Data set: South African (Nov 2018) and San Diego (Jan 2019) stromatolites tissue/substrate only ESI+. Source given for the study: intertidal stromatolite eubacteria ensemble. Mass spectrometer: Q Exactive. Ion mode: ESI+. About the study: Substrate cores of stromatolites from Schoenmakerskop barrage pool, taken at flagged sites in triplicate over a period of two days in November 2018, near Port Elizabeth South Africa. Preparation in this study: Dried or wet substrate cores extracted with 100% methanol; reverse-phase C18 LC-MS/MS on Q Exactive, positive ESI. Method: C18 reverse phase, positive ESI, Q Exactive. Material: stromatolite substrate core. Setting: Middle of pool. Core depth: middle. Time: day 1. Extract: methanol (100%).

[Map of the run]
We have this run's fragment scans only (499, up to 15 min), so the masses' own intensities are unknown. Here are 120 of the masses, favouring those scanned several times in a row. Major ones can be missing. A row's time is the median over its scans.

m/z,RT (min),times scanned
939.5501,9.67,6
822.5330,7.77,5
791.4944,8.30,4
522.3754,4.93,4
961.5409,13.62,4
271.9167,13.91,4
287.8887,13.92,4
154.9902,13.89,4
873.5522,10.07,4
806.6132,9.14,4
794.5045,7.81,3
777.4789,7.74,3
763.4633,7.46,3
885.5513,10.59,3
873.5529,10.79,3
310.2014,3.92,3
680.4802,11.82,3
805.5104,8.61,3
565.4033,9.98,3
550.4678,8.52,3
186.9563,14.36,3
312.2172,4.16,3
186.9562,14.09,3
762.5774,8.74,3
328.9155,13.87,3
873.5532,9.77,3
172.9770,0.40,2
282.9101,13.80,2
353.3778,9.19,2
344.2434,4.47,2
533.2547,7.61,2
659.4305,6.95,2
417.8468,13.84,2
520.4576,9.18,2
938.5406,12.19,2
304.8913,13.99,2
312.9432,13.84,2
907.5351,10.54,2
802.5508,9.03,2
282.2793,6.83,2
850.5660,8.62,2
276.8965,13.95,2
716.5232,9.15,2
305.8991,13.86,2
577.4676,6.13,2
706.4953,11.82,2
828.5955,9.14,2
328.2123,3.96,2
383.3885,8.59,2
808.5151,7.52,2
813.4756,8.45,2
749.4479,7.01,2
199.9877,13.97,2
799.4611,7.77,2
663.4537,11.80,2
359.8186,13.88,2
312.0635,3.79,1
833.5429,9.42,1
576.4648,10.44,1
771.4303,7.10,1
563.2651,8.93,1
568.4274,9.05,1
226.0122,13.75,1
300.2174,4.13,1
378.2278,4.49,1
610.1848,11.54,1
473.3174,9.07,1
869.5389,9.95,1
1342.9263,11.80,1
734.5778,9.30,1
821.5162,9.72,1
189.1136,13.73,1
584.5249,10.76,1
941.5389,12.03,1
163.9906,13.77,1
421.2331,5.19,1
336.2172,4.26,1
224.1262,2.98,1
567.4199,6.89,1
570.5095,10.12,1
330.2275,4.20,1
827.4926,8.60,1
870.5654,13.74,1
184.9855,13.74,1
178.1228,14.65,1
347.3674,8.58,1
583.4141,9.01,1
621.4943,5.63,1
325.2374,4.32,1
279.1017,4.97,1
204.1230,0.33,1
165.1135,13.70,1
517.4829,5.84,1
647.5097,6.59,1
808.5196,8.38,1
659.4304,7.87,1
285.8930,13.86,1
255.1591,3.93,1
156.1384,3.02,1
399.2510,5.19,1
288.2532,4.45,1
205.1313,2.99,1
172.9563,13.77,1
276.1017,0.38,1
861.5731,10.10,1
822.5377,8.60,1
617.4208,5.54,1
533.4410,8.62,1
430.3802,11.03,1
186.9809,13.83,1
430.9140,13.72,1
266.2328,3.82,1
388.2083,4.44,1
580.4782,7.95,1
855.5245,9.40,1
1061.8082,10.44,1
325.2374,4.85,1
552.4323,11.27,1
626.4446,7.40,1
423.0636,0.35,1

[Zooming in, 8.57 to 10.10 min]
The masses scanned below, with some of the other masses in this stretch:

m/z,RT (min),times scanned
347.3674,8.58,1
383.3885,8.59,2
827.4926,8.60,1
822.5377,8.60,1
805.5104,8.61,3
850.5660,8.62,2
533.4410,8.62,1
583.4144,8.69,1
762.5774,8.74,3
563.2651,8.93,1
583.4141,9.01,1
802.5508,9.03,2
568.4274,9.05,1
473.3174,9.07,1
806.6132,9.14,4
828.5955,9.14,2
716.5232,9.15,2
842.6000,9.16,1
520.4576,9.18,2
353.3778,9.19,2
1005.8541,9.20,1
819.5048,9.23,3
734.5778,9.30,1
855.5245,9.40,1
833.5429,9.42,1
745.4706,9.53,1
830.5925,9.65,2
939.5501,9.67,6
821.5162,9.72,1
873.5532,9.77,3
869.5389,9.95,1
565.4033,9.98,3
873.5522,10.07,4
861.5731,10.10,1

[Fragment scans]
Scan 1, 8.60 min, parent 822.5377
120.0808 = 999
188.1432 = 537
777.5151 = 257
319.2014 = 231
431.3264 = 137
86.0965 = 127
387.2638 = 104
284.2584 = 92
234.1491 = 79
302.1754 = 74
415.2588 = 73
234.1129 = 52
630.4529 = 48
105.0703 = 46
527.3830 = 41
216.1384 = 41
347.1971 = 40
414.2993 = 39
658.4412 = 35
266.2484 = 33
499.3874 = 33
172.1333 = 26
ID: Neutral losses: CH3NO to 777.5151. Small ions: 120.0808 C8H10N+, 86.0965 C5H12N+.

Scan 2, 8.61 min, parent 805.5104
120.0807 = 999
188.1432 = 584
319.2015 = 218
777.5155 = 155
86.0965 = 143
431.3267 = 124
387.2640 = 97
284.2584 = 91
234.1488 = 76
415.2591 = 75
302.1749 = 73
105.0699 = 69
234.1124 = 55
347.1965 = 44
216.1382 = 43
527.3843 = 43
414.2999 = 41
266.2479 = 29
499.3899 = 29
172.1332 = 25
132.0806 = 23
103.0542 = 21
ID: Ion formula probably C46H69N4O8+.
Assigned peaks:
- 777.5155: C45H69N4O7+ loss of CO
- 527.3843: C32H51N2O4+
- 431.3267: C26H43N2O3+
- 415.2591: C24H35N2O4+
- 414.2999: C26H40NO3+
- 387.2640: C23H35N2O3+
- 347.1965: C19H27N2O4+
- 319.2015: C18H27N2O3+
- 302.1749: C18H24NO3+
- 284.2584: C17H34NO2+
- 234.1488: C14H20NO2+
- 234.1124: C13H16NO3+
- 216.1382: C14H18NO+
- 188.1432: C13H18N+
- 120.0807: C8H10N+
- 105.0699: C8H9+
- 86.0965: C5H12N+

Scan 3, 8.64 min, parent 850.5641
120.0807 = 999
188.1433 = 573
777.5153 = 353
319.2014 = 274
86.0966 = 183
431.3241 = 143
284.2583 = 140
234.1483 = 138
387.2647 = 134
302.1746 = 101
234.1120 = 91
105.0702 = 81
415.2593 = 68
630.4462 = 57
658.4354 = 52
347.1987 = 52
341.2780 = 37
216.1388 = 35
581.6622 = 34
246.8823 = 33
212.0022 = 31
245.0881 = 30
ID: Small ions: 120.0807 C8H10N+, 105.0702 C8H9+, 86.0966 C5H12N+.

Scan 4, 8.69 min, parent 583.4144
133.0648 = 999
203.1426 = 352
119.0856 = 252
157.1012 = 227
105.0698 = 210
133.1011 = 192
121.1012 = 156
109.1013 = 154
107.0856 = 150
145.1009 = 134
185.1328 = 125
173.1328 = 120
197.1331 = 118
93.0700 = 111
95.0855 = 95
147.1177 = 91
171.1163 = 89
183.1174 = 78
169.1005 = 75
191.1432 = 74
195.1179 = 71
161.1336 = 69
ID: Tentatively 4',4'-dihydroxyechinenone, CC(C=CC=C(C)C=CC1=C(C)C(=O)CCC1(C)C)=CC=CC=C(C)C=CC=C(C)C=CC1=C(C)C(O)(O)CCC1(C)C or a related isomer (C40H54O3, [M+H]+). Class: Prenol lipids.
Assigned peaks:
- 203.1426: C14H19O+
- 197.1331: C15H17+
- 191.1432: C13H19O+
- 185.1328: C14H17+
- 183.1174: C14H15+
- 173.1328: C13H17+
- 171.1163: C13H15+
- 169.1005: C13H13+
- 157.1012: C12H13+
- 147.1177: C11H15+
- 145.1009: C11H13+
- 133.1011: C10H13+
- 133.0648: C9H9O+
- 121.1012: C9H13+
- 119.0856: C9H11+
- 109.1013: C8H13+
- 107.0856: C8H11+
- 105.0698: C8H9+
- 95.0855: C7H11+
- 93.0700: C7H9+
Chance of each structure for C40H54O3 [M+H]+:
- 4',4'-dihydroxyechinenone, CC(C=CC=C(C)C=CC1=C(C)C(=O)CCC1(C)C)=CC=CC=C(C)C=CC=C(C)C=CC1=C(C)C(O)(O)CCC1(C)C (0.11)
- CC(C=CC=C(C)C=CC=C(C)C=CC(O)C(C)(C)O)=CC=CC=C(C)C=CC=C(C)C=CC1=C(C)C(=O)CCC1(C)C (0.03)
- other (0.86)

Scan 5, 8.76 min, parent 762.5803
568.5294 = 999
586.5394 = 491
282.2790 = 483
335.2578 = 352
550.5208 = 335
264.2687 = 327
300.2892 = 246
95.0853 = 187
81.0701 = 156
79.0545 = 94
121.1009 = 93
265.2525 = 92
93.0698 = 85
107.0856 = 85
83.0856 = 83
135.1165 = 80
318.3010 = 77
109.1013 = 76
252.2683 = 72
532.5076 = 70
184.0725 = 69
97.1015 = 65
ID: Small ions: 135.1165 C10H15+, 121.1009 C9H13+, 109.1013 C8H13+, 107.0856 C8H11+, 97.1015 C7H13+, 95.0853 C7H11+, 93.0698 C7H9+, 83.0856 C6H11+, 81.0701 C6H9+, 79.0545 C6H7+.

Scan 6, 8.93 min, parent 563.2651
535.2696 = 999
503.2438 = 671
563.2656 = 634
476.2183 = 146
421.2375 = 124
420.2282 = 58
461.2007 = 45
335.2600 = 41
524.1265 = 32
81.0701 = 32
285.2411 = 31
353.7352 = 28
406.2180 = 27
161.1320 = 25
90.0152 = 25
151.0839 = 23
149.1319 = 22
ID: Ion formula probably C34H35N4O4+. Class: Tetrapyrroles and derivatives.
Assigned peaks:
- 563.2656: C34H35N4O4+ (precursor)
- 535.2696: C33H35N4O3+ loss of CO
- 503.2438: C32H31N4O2+ loss of C2H4O2
- 420.2282: C25H30N3O3+
Chance of each structure for C34H34N4O4 [M+H]+:
- C=CC1=C(C)c2cc3[nH]c(cc4nc(cc5[nH]c(cc1n2)c(C)c5CCC(=O)O)C(CCOC=O)=C4C)c(C)c3C=C (0.20)
- other (0.80)

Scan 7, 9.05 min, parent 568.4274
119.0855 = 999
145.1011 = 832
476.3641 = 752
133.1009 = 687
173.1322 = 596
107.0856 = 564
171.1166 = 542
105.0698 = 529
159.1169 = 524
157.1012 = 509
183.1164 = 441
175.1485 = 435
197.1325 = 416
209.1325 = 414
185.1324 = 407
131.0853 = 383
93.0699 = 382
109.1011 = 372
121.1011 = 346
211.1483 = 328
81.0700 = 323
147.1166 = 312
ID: Small ions: 173.1322 C13H17+, 171.1166 C13H15+, 159.1169 C12H15+, 157.1012 C12H13+, 147.1166 C11H15+, 145.1011 C11H13+, 133.1009 C10H13+, 131.0853 C10H11+, 121.1011 C9H13+, 119.0855 C9H11+, 109.1011 C8H13+, 107.0856 C8H11+, 105.0698 C8H9+, 93.0699 C7H9+, 81.0700 C6H9+. Tentative formulas, best first: C36H59NO2P+ 0.13.

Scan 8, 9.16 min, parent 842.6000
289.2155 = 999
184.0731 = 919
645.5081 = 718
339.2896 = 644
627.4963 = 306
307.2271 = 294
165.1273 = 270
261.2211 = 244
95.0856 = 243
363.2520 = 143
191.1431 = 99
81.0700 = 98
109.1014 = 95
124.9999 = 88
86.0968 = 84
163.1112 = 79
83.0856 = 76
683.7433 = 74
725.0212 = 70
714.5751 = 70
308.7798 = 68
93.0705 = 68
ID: Small ions: 165.1273 C11H17O+, 109.1014 C8H13+, 95.0856 C7H11+, 86.0968 C5H12N+, 83.0856 C6H11+, 81.0700 C6H9+.

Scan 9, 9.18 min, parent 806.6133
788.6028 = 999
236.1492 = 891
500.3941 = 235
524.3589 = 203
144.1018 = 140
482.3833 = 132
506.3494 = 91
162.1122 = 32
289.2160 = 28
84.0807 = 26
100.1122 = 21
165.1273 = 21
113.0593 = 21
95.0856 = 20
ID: Neutral losses: H2O to 788.6028. Small ions: 144.1018 C7H14NO2+.

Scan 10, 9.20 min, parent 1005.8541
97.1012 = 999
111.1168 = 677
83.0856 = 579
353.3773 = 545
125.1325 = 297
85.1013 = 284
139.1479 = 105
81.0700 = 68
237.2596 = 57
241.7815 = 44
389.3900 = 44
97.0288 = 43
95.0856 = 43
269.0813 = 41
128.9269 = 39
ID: C58H117O12+; most likely C29H58O6 as [2M+H]+. No structure assigned. This ion alone may not settle the call.
Assigned peaks:
- 353.3773: C24H49O+
- 139.1479: C10H19+
- 125.1325: C9H17+
- 111.1168: C8H15+
- 97.1012: C7H13+
- 97.0288: C5H5O2+
- 95.0856: C7H11+
- 85.1013: C6H13+
- 83.0856: C6H11+
- 81.0700: C6H9+

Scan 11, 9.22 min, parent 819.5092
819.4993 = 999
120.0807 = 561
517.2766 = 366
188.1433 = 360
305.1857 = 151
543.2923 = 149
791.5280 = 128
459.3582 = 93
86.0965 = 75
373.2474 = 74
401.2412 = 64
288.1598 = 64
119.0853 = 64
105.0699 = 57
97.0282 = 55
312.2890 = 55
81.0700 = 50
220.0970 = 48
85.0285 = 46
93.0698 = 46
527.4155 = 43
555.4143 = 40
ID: Small ions: 120.0807 C8H10N+, 119.0853 C9H11+, 105.0699 C8H9+, 97.0282 C5H5O2+, 93.0698 C7H9+, 86.0965 C5H12N+, 85.0285 C4H5O2+, 81.0700 C6H9+.

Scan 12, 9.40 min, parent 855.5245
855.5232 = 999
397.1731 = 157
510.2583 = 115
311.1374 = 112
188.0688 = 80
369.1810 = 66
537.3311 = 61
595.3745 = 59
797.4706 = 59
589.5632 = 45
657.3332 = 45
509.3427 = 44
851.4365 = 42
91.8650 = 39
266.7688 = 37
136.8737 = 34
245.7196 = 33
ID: C48H72N4NaO8+; most likely C48H72N4O8 as [M+Na]+. No structure assigned. Class: Peptidomimetics. This ion alone may not settle the call.
Assigned peaks:
- 855.5232: C48H72N4NaO8+ (precursor)
- 797.4706: C46H66N2NaO8+ loss of C2H6N2
- 311.1374: C16H20N2NaO3+
- 188.0688: C9H11NNaO2+

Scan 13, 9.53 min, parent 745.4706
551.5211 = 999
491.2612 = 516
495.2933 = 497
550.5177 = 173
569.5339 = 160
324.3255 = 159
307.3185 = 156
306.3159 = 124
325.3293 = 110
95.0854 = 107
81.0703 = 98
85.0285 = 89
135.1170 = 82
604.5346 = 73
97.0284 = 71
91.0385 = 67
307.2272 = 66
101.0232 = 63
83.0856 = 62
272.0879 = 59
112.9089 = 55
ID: Small ions: 135.1170 C10H15+, 101.0232 C4H5O3+, 97.0284 C5H5O2+, 95.0854 C7H11+, 91.0385 C3H7O3+, 85.0285 C4H5O2+, 83.0856 C6H11+, 81.0703 C6H9+.

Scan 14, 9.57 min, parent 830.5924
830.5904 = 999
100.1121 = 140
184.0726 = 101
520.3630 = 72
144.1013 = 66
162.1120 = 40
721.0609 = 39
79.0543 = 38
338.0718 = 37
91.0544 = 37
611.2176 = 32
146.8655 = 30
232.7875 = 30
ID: Small ions: 100.1121 C6H14N+, 91.0544 C7H7+, 79.0543 C6H7+.

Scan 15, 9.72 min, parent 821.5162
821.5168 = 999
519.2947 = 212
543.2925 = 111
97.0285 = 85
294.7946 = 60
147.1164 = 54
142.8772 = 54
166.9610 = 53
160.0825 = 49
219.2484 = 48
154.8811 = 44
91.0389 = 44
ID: Small ions: 147.1164 C11H15+, 97.0285 C5H5O2+, 91.0389 C3H7O3+.

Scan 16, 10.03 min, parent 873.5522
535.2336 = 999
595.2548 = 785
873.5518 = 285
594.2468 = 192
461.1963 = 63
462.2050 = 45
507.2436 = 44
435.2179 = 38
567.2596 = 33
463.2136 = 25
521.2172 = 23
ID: C54H73N4O6+; most likely C54H72N4O6 as [M+H]+. No structure assigned. Class: Tetrapyrroles and derivatives.
Assigned peaks:
- 873.5518: C54H73N4O6+ (precursor)
- 595.2548: C34H35N4O6+
- 594.2468: C34H34N4O6+•
- 535.2336: C32H31N4O4+
- 462.2050: C31H28NO3+

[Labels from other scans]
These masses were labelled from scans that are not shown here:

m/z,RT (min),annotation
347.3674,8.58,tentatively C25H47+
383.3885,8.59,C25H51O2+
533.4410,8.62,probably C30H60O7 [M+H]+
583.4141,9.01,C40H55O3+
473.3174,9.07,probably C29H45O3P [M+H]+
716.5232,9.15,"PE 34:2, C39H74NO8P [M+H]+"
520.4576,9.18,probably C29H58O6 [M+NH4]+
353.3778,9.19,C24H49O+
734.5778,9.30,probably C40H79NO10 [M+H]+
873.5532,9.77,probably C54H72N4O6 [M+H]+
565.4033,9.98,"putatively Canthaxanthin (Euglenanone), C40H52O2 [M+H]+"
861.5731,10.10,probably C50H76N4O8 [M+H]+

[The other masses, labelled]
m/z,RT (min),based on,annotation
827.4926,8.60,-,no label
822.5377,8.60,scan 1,no label
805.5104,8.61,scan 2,tentatively C46H69N4O8+
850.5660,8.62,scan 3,no label
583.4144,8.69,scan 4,"tentatively 4',4'-dihydroxyechinenone or an isomer, C40H54O3 [M+H]+"
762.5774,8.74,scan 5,no label
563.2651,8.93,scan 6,tentatively C34H35N4O4+
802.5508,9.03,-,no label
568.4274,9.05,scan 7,no label
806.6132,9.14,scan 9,no label
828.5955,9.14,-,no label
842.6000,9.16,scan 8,no label
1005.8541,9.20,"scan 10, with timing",probably [2M+H]+ of the molecule that gives 520.4576 (C29H58O6)
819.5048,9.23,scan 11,no label
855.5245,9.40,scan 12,probably C48H72N4O8 [M+Na]+
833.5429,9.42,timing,probably [M+H]+ of the molecule that gives 855.5245 (C48H72N4O8)
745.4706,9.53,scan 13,no label
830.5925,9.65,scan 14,no label
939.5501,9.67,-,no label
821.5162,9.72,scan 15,no label
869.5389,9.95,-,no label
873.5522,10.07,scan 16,probably C54H72N4O6 [M+H]+

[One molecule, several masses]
- At 9.18 min, 2 masses probably come from one molecule, C29H58O6: 520.4576 [M+NH4]+ and 1005.8541 [2M+H]+.
- At 9.40 min, 2 masses probably come from one molecule, C48H72N4O8: 855.5245 [M+Na]+ and 833.5429 [M+H]+.